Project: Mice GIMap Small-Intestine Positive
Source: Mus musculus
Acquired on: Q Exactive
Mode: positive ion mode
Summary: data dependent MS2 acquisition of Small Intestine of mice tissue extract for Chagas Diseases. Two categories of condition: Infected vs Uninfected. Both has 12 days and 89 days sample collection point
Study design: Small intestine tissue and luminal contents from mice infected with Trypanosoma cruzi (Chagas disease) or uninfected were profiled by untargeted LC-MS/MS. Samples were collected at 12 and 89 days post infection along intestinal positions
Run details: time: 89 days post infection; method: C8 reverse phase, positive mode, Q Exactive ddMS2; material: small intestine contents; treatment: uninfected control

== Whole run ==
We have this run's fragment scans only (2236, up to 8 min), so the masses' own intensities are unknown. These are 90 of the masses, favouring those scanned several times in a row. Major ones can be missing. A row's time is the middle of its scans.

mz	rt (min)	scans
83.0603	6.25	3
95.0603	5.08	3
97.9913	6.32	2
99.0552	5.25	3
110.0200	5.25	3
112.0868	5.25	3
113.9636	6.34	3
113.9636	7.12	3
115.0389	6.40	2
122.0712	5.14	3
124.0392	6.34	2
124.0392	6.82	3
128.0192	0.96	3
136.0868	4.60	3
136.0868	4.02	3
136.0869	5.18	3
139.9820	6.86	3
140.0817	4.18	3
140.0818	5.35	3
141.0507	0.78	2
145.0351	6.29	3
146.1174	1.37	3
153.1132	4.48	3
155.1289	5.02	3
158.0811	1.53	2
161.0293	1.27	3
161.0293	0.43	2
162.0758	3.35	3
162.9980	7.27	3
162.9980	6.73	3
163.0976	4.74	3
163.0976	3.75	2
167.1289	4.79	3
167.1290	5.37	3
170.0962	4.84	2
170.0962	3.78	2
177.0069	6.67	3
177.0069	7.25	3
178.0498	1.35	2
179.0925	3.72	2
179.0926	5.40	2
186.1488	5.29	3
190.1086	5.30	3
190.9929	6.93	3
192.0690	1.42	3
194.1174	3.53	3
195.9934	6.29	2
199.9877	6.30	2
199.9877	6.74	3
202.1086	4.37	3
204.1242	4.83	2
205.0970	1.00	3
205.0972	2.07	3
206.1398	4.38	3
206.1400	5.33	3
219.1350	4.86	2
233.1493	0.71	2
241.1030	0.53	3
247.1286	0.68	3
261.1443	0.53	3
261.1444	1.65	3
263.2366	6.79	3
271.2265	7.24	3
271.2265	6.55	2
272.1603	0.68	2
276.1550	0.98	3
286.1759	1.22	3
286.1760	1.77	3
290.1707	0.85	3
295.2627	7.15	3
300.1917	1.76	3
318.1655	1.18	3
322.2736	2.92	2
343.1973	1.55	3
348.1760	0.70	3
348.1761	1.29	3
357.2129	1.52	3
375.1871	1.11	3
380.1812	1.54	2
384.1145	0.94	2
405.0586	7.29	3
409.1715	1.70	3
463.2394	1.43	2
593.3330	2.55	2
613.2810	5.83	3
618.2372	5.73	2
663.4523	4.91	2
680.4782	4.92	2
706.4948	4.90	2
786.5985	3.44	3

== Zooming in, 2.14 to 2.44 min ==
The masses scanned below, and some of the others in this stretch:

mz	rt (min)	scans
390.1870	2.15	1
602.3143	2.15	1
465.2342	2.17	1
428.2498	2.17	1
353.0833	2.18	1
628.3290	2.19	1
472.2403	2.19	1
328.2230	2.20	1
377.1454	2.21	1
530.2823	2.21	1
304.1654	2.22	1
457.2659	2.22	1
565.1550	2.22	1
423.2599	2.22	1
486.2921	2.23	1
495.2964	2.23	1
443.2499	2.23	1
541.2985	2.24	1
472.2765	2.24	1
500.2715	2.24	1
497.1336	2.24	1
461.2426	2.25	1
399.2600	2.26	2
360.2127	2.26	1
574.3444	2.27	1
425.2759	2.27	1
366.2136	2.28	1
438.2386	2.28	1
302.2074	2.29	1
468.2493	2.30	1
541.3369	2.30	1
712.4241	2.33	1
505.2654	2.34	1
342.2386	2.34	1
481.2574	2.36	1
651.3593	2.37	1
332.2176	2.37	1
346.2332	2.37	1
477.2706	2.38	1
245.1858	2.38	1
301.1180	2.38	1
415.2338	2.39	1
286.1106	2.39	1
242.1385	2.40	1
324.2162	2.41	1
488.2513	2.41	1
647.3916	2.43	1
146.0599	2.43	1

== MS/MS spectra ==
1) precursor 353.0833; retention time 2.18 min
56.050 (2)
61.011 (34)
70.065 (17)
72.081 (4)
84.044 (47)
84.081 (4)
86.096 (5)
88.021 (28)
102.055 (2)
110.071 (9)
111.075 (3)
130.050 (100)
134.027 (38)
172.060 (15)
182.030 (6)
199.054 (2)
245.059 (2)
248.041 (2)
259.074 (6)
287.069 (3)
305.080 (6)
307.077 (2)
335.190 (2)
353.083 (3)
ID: Ion C12H21N2O6S2+, likely [M+H]+ of C12H20N2O6S2; structure open. Likely class: Carboxylic acids and derivatives.
Chance of each structure for C12H20N2O6S2 [M+H]+:
CSCSCC(NC(=O)CCC(NC(C)=O)C(=O)O)C(=O)O (in silico): 0.17
other: 0.83
Assigned peaks:
61.011 C2H5S+
70.065 C4H8N+
72.081 C4H10N+
84.044 C4H6NO+
84.081 C5H10N+
86.096 C5H12N+
88.021 C3H6NS+
130.050 C5H8NO3+
134.027 C4H8NO2S+
172.060 C7H10NO4+
182.030 C5H12NO2S2+
259.074 C10H15N2O4S+ loss of C2H6O2S
305.080 C11H17N2O6S+ loss of CH4S
353.083 C12H21N2O6S2+ precursor

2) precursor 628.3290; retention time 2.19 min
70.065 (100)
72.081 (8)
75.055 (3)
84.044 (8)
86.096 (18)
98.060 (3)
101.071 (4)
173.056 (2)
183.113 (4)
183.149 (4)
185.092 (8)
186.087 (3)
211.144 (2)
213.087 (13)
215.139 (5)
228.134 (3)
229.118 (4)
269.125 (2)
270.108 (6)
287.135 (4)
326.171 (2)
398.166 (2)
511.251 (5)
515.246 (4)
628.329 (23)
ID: Ion C27H46N7O10+, likely [M+H]+ of C27H45N7O10; structure open.
Assigned peaks:
70.065 C4H8N+
72.081 C4H10N+
84.044 C4H6NO+
86.096 C5H12N+
101.071 C4H9N2O+
183.113 C9H15N2O2+
185.092 C8H13N2O3+
213.087 C9H13N2O4+
215.139 C10H19N2O3+
270.108 C11H16N3O5+
287.135 C11H19N4O5+
511.251 C22H35N6O8+
628.329 C27H46N7O10+ precursor

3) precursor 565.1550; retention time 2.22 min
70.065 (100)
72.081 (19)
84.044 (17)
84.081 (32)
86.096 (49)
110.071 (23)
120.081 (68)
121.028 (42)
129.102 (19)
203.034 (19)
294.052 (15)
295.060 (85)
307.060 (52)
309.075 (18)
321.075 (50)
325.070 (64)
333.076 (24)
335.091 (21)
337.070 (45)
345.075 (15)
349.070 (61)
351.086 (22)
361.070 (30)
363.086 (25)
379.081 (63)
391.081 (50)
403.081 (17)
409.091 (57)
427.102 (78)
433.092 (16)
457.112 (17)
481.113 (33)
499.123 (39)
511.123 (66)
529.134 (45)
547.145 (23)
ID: Losses from the precursor: H2O to 547.145, 2 H2O to 529.134, 3 H2O to 511.123. Small ions: 129.102 C6H13N2O+, 120.081 C8H10N+, 110.071 C5H8N3+, 86.096 C5H12N+, 84.081 C5H10N+, 84.044 C4H6NO+, 72.081 C4H10N+, 70.065 C4H8N+. Often a marker: 120.081 (phenylalanine immonium), 110.071 (histidine immonium), 86.096 (leucine or isoleucine immonium); isomers are possible. Candidate ion formulas, none certain: C27H25N4O10+ 0.10. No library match.

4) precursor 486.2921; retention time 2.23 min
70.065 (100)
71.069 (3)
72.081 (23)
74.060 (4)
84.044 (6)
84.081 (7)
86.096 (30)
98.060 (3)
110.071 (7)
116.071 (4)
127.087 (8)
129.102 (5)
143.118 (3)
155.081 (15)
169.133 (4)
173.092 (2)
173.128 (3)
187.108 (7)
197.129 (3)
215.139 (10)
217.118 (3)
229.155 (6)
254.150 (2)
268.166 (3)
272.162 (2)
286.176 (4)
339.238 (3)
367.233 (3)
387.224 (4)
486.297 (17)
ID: Best ion formula, uncertain: C22H40N5O7+. This ion alone may not settle the call.
Assigned peaks:
70.065 C4H8N+
72.081 C4H10N+
84.044 C4H6NO+
84.081 C5H10N+
86.096 C5H12N+
110.071 C5H8N3+
116.071 C5H10NO2+
127.087 C6H11N2O+
129.102 C6H13N2O+
155.081 C7H11N2O2+
187.108 C8H15N2O3+
215.139 C10H19N2O3+
229.155 C11H21N2O3+
486.297 C22H40N5O7+ precursor

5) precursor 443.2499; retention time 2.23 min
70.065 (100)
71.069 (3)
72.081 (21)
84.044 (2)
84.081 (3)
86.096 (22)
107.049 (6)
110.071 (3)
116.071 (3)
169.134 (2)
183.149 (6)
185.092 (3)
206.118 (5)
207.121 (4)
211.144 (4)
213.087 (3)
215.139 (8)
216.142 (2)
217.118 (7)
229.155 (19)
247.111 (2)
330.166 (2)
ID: Best ion formula, uncertain: C20H35N4O7+. This ion alone may not settle the call.
Assigned peaks:
70.065 C4H8N+
72.081 C4H10N+
86.096 C5H12N+
107.049 C7H7O+
183.149 C10H19N2O+
206.118 C12H16NO2+
211.144 C11H19N2O2+
215.139 C10H19N2O3+
217.118 C9H17N2O4+
229.155 C11H21N2O3+

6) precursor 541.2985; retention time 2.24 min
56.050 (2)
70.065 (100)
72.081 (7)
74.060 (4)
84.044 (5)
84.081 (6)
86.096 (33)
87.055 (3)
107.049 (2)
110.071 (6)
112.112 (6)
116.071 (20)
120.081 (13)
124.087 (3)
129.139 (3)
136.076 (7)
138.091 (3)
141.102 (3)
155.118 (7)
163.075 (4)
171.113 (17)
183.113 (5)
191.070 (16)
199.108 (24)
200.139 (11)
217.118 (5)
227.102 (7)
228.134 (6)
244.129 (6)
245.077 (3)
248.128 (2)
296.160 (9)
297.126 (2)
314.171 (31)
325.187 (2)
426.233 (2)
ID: Ion C24H41N6O8+, likely [M+H]+ of C24H40N6O8; structure open.
Assigned peaks:
70.065 C4H8N+
72.081 C4H10N+
74.060 C3H8NO+
84.044 C4H6NO+
84.081 C5H10N+
86.096 C5H12N+
110.071 C5H8N3+
112.112 C7H14N+
116.071 C5H10NO2+
120.081 C8H10N+
136.076 C8H10NO+
155.118 C8H15N2O+
171.113 C8H15N2O2+
183.113 C9H15N2O2+
191.070 C11H11O3+
199.108 C9H15N2O3+
200.139 C9H18N3O2+
217.118 C9H17N2O4+
227.102 C10H15N2O4+
228.134 C10H18N3O3+
244.129 C10H18N3O4+
296.160 C14H22N3O4+
314.171 C14H24N3O5+

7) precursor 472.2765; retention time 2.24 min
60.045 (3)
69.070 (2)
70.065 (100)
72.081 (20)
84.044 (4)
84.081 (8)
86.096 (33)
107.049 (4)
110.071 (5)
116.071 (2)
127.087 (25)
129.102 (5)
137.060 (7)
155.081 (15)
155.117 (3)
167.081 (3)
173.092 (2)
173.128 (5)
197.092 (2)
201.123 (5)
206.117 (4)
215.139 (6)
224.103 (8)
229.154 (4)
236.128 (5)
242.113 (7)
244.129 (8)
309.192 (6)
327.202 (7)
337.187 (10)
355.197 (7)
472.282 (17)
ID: Ion C21H38N5O7+, likely [M+H]+ of C21H37N5O7; structure open. Likely class: Polypeptides. A better scan would help confirm this.
Assigned peaks:
70.065 C4H8N+
72.081 C4H10N+
84.081 C5H10N+
86.096 C5H12N+
110.071 C5H8N3+
127.087 C6H11N2O+
129.102 C6H13N2O+
137.060 C8H9O2+
155.081 C7H11N2O2+
173.128 C8H17N2O2+
201.123 C9H17N2O3+
215.139 C10H19N2O3+
224.103 C10H14N3O3+
236.128 C13H18NO3+
242.113 C10H16N3O4+
244.129 C10H18N3O4+
309.192 C15H25N4O3+
327.202 C15H27N4O4+
337.187 C16H25N4O4+
355.197 C16H27N4O5+
472.282 C21H38N5O7+ precursor

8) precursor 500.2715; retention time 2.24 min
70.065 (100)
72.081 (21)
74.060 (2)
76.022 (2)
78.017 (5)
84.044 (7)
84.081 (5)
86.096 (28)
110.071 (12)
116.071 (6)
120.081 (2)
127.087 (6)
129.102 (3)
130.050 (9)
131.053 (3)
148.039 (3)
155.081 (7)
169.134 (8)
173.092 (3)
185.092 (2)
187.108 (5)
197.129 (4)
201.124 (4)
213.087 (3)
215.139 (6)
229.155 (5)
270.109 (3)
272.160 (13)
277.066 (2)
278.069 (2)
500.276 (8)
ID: Best ion formula, uncertain: C22H38N5O8+.
Assigned peaks:
70.065 C4H8N+
72.081 C4H10N+
84.044 C4H6NO+
84.081 C5H10N+
86.096 C5H12N+
110.071 C5H8N3+
116.071 C5H10NO2+
127.087 C6H11N2O+
130.050 C5H8NO3+
155.081 C7H11N2O2+
169.134 C9H17N2O+
187.108 C8H15N2O3+
197.129 C10H17N2O2+
215.139 C10H19N2O3+
229.155 C11H21N2O3+
272.160 C12H22N3O4+
500.276 C22H38N5O8+ precursor

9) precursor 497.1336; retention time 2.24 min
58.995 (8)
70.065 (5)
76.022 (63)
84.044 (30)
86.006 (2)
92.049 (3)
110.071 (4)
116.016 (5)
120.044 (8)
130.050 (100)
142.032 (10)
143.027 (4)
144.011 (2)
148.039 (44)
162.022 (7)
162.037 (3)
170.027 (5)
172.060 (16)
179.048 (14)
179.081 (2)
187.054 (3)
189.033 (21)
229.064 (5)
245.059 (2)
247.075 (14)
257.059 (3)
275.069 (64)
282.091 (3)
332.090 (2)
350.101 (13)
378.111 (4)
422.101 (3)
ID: Ion C20H25N4O9S+, likely [M+H]+ of C20H24N4O9S; structure open. Likely class: Carboxylic acids and derivatives.
Assigned peaks:
58.995 C2H3S+
70.065 C4H8N+
76.022 C2H6NS+
84.044 C4H6NO+
116.016 C4H6NOS+
120.044 C7H6NO+
130.050 C5H8NO3+
142.032 C6H8NOS+
148.039 C8H6NO2+
162.022 C5H8NO3S+
170.027 C7H8NO2S+
172.060 C7H10NO4+
350.101 C12H20N3O7S+
378.111 C17H20N3O5S+

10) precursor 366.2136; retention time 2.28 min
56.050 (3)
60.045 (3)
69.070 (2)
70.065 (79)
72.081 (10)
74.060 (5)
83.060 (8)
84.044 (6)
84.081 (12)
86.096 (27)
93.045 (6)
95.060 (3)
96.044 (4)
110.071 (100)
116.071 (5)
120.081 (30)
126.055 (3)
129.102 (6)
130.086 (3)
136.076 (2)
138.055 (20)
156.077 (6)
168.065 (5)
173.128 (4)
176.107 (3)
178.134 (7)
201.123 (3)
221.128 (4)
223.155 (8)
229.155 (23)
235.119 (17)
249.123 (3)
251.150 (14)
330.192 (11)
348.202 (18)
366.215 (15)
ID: Ion C17H28N5O4+, likely [M+H]+ of C17H27N5O4; structure open.
Chance of each structure for C17H27N5O4 [M+H]+:
CC(C)CC(NC(=O)C1CCCN1C(=O)C(N)Cc1cnc[nH]1)C(=O)O: 0.28
CCC(C)C(NC(=O)C1CCCN1C(=O)C(N)Cc1cnc[nH]1)C(=O)O: 0.17
other: 0.55
Assigned peaks:
70.065 C4H8N+
72.081 C4H10N+
74.060 C3H8NO+
83.060 C4H7N2+
84.044 C4H6NO+
84.081 C5H10N+
86.096 C5H12N+
93.045 C5H5N2+
110.071 C5H8N3+
116.071 C5H10NO2+
120.081 C8H10N+
129.102 C6H13N2O+
138.055 C7H8NO2+
156.077 C6H10N3O2+
168.065 C8H10NO3+
173.128 C8H17N2O2+
178.134 C10H16N3+
221.128 C12H17N2O2+
223.155 C11H19N4O+
229.155 C11H21N2O3+
235.119 C11H15N4O2+
251.150 C12H19N4O2+
330.192 C17H24N5O2+ loss of 2 H2O
348.202 C17H26N5O3+ loss of H2O
366.215 C17H28N5O4+ precursor

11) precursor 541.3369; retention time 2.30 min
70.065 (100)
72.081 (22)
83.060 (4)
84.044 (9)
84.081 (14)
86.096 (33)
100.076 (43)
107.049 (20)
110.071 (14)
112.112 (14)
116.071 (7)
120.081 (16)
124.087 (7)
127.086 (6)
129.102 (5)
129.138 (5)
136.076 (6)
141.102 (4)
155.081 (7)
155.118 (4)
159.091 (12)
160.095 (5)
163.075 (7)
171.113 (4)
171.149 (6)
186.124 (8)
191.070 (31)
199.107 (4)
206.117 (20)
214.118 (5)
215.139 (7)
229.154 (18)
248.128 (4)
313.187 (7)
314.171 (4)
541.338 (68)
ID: Small ions: 171.149 C9H19N2O+, 159.091 C10H11N2+, 155.081 C7H11N2O2+, 136.076 C8H10NO+, 127.086 C6H11N2O+, 124.087 C6H10N3+, 120.081 C8H10N+, 116.071 C5H10NO2+, 112.112 C7H14N+, 110.071 C5H8N3+, 107.049 C7H7O+, 100.076 C5H10NO+, 86.096 C5H12N+, 84.081 C5H10N+, 84.044 C4H6NO+, 72.081 C4H10N+, 70.065 C4H8N+. Often a marker: 120.081 (phenylalanine immonium), 86.096 (leucine or isoleucine immonium), 70.065 (proline immonium); isomers are possible. Formula: undetermined. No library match.

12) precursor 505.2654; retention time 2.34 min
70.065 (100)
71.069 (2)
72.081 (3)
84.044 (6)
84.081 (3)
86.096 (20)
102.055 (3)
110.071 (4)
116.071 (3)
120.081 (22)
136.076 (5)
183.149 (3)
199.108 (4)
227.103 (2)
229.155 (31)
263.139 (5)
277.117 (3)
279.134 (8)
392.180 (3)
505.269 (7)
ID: Ion C25H37N4O7+, likely [M+H]+ of C25H36N4O7; structure open.
Assigned peaks:
70.065 C4H8N+
84.044 C4H6NO+
86.096 C5H12N+
110.071 C5H8N3+
120.081 C8H10N+
136.076 C8H10NO+
229.155 C11H21N2O3+
263.139 C14H19N2O3+
279.134 C14H19N2O4+
505.269 C25H37N4O7+ precursor

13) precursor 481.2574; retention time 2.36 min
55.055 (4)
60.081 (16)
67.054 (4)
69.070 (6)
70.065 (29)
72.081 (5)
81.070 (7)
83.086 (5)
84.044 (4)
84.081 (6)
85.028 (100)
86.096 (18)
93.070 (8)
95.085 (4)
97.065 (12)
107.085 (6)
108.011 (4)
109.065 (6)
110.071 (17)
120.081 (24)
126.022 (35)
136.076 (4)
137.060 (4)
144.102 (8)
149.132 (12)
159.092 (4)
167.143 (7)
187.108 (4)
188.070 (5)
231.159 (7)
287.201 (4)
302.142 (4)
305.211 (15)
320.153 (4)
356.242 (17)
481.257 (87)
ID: Ion C21H41N2O8S+, likely [M+H]+ of C21H40N2O8S; structure open. Likely class: Fatty Acyls.
Chance of each structure for C21H40N2O8S [M+H]+:
C[N+](C)(C)CC(CC(=O)[O-])OC(=O)CCCCCCCCCCC(=O)NCCS(=O)(=O)O (in silico): 0.21
other: 0.79
Assigned peaks:
60.081 C3H10N+
67.054 C5H7+
69.070 C5H9+
70.065 C4H8N+
72.081 C4H10N+
81.070 C6H9+
83.086 C6H11+
84.044 C4H6NO+
84.081 C5H10N+
85.028 C4H5O2+
86.096 C5H12N+
93.070 C7H9+
97.065 C6H9O+
107.085 C8H11+
109.065 C7H9O+
120.081 C8H10N+
126.022 C2H8NO3S+
144.102 C7H14NO2+
149.132 C11H17+
167.143 C11H19O+
187.108 C8H15N2O3+
188.070 C11H10NO2+
231.159 C12H23O4+
305.211 C19H29O3+
320.153 C14H26NO5S+
356.242 C19H34NO5+
481.257 C21H41N2O8S+ precursor

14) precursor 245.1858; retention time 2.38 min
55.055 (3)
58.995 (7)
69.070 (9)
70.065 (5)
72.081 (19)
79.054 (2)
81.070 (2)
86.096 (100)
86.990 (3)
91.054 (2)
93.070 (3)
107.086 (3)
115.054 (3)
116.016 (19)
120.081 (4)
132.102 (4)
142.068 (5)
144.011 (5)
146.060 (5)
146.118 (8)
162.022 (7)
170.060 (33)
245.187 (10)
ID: [M+H]+ of C12H24N2O3; a weak lead is H-Leu-Ile-OH, CCC(C)C(NC(=O)C(N)CC(C)C)C(=O)O or something close to it. Likely class: Carboxylic acids and derivatives.
Chance of each structure for C12H24N2O3 [M+H]+:
H-Leu-Ile-OH, CCC(C)C(NC(=O)C(N)CC(C)C)C(=O)O: 0.18
Isoleucylisoleucine, CCC(C)C(N)C(=O)NC(C(=O)O)C(C)CC: 0.04
H-Ile-Leu-OH, CCC(C)C(N)C(=O)NC(CC(C)C)C(=O)O: 0.03
Leucylleucine, CC(C)CC(N)C(=O)NC(CC(C)C)C(=O)O: 0.03
other: 0.72
Assigned peaks:
69.070 C5H9+
70.065 C4H8N+
72.081 C4H10N+
86.096 C5H12N+
120.081 C8H10N+
132.102 C6H14NO2+
146.118 C7H16NO2+ loss of C5H9NO
245.187 C12H25N2O3+ precursor

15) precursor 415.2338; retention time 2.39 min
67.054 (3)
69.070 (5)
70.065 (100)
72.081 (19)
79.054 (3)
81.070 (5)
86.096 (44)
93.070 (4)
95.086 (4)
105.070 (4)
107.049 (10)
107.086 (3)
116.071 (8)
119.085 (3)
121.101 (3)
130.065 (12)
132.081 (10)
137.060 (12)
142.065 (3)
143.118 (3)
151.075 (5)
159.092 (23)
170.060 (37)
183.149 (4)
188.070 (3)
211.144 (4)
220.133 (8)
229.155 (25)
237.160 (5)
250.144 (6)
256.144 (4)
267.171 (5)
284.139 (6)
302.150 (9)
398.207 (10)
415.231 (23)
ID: Ion C22H31N4O4+, likely [M+H]+ of C22H30N4O4; structure open.
Chance of each structure for C22H30N4O4 [M+H]+:
CCC(C)C(NC(=O)C1CCCN1C(=O)C(N)Cc1c[nH]c2ccccc12)C(=O)O: 0.49
CC(C)CC(NC(=O)C1CCCN1C(=O)C(N)Cc1c[nH]c2ccccc12)C(=O)O: 0.05
other: 0.46
Assigned peaks:
69.070 C5H9+
70.065 C4H8N+
72.081 C4H10N+
81.070 C6H9+
86.096 C5H12N+
93.070 C7H9+
95.086 C7H11+
107.049 C7H7O+
116.071 C5H10NO2+
130.065 C9H8N+
132.081 C9H10N+
137.060 C8H9O2+
151.075 C9H11O2+
159.092 C10H11N2+
170.060 C11H8NO+
220.133 C13H18NO2+
229.155 C11H21N2O3+
237.160 C13H21N2O2+
250.144 C14H20NO3+
267.171 C14H23N2O3+
284.139 C16H18N3O2+
302.150 C16H20N3O3+
398.207 C22H28N3O4+ loss of NH3
415.231 C22H31N4O4+ precursor

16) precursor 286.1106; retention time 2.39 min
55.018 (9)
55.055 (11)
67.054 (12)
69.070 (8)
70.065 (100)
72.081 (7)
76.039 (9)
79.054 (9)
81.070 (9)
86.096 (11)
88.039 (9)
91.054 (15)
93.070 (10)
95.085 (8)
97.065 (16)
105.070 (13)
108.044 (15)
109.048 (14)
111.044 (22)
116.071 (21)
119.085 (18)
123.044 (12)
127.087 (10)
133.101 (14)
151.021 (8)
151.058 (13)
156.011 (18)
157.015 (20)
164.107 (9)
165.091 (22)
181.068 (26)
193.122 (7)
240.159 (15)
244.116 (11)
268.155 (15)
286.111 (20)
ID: Best ion formula, uncertain: C13H20NO4S+.
Assigned peaks:
55.018 C3H3O+
55.055 C4H7+
67.054 C5H7+
69.070 C5H9+
70.065 C4H8N+
72.081 C4H10N+
76.039 C2H6NO2+
79.054 C6H7+
81.070 C6H9+
86.096 C5H12N+
88.039 C3H6NO2+
91.054 C7H7+
93.070 C7H9+
95.085 C7H11+
97.065 C6H9O+
105.070 C8H9+
108.044 C6H6NO+
111.044 C6H7O2+
116.071 C5H10NO2+
119.085 C9H11+
123.044 C7H7O2+
133.101 C10H13+
151.021 C8H7OS+
151.058 C9H11S+
156.011 C6H6NO2S+
164.107 C10H14NO+
165.091 C10H13O2+
181.068 C10H13OS+
193.122 C12H17O2+ loss of CH3NO2S
286.111 C13H20NO4S+ precursor

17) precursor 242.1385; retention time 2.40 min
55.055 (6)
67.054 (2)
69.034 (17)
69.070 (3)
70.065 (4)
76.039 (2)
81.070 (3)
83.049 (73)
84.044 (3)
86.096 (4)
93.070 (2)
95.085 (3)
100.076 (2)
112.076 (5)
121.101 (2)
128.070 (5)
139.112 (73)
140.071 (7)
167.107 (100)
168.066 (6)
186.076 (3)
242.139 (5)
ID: Ion formula C12H20NO4+; adduct and structure open. Likely class: Carboxylic acids and derivatives.
Assigned peaks:
55.055 C4H7+
69.034 C4H5O+
70.065 C4H8N+
83.049 C5H7O+
112.076 C6H10NO+
128.070 C6H10NO2+
139.112 C9H15O+
140.071 C7H10NO2+
167.107 C10H15O2+ loss of C2H5NO2
168.066 C8H10NO3+ loss of C4H10O
242.139 C12H20NO4+ precursor

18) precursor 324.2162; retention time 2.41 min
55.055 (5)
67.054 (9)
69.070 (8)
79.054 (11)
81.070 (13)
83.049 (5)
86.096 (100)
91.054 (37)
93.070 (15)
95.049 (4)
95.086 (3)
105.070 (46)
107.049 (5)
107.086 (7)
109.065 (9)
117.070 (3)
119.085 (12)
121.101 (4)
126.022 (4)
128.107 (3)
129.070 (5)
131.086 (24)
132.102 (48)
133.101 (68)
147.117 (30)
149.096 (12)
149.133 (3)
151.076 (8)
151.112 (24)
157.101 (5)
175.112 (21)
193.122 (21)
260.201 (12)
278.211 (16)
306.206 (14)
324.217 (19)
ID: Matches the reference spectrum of JA-L-Ile. Formula C18H29NO4, ion [M+H]+, structure CCC=CCC1C(=O)CCC1CC(=O)NC(C(=O)O)C(C)CC. Regioisomers cannot be ruled out by MS2. Class: Organic acids and derivatives / Carboxylic acids and derivatives.
Assigned peaks:
55.055 C4H7+
67.054 C5H7+
69.070 C5H9+
79.054 C6H7+
81.070 C6H9+
83.049 C5H7O+
86.096 C5H12N+
91.054 C7H7+
93.070 C7H9+
95.049 C6H7O+
95.086 C7H11+
105.070 C8H9+
107.086 C8H11+
109.065 C7H9O+
119.085 C9H11+
121.101 C9H13+
128.107 C7H14NO+
131.086 C10H11+
132.102 C6H14NO2+
133.101 C10H13+
147.117 C11H15+
149.096 C10H13O+
151.112 C10H15O+
175.112 C12H15O+
193.122 C12H17O2+
260.201 C17H26NO+ loss of CH2O2 + H2O
278.211 C17H28NO2+ loss of CH2O2
306.206 C18H28NO3+ loss of H2O
324.217 C18H30NO4+ precursor

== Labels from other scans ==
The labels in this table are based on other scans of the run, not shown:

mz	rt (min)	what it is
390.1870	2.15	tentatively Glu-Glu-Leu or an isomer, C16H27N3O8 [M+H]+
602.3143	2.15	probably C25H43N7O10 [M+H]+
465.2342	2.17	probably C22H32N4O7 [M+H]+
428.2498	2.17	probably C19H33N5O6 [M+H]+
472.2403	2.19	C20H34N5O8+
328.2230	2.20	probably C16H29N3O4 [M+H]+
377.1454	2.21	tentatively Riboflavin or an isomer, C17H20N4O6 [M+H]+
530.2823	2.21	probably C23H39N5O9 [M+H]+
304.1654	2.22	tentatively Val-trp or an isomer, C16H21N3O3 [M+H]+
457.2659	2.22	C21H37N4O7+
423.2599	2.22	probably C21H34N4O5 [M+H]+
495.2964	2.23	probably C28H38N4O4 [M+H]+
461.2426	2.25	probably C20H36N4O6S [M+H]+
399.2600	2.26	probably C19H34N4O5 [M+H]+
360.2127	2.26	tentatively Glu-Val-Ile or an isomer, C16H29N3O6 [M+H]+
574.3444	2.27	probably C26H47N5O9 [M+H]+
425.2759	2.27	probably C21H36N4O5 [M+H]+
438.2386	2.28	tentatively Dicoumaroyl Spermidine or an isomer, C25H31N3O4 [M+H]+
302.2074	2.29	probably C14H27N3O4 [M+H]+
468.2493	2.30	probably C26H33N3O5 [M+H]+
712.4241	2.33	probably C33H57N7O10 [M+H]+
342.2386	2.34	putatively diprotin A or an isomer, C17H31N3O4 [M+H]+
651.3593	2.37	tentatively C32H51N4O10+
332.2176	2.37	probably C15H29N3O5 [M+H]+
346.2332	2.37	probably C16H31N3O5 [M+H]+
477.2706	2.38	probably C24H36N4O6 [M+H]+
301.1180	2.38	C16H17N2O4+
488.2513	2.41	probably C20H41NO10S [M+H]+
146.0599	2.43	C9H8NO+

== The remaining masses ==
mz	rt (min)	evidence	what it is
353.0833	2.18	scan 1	probably C12H20N2O6S2 [M+H]+
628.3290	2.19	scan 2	probably C27H45N7O10 [M+H]+
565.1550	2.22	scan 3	not assigned
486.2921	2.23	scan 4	tentatively C22H40N5O7+
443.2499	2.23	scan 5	tentatively C20H35N4O7+
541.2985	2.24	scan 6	probably C24H40N6O8 [M+H]+
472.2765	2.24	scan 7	probably C21H37N5O7 [M+H]+
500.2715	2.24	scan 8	tentatively C22H38N5O8+
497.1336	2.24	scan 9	probably C20H24N4O9S [M+H]+
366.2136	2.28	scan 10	probably C17H27N5O4 [M+H]+
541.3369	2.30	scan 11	not assigned
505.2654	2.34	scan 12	probably C25H36N4O7 [M+H]+
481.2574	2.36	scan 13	probably C21H40N2O8S [M+H]+
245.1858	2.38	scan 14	tentatively H-Leu-Ile-OH or an isomer, C12H24N2O3 [M+H]+
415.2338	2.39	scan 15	probably C22H30N4O4 [M+H]+
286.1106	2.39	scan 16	tentatively C13H20NO4S+
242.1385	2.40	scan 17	C12H20NO4+
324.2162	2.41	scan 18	putatively JA-L-Ile or an isomer, C18H29NO4 [M+H]+
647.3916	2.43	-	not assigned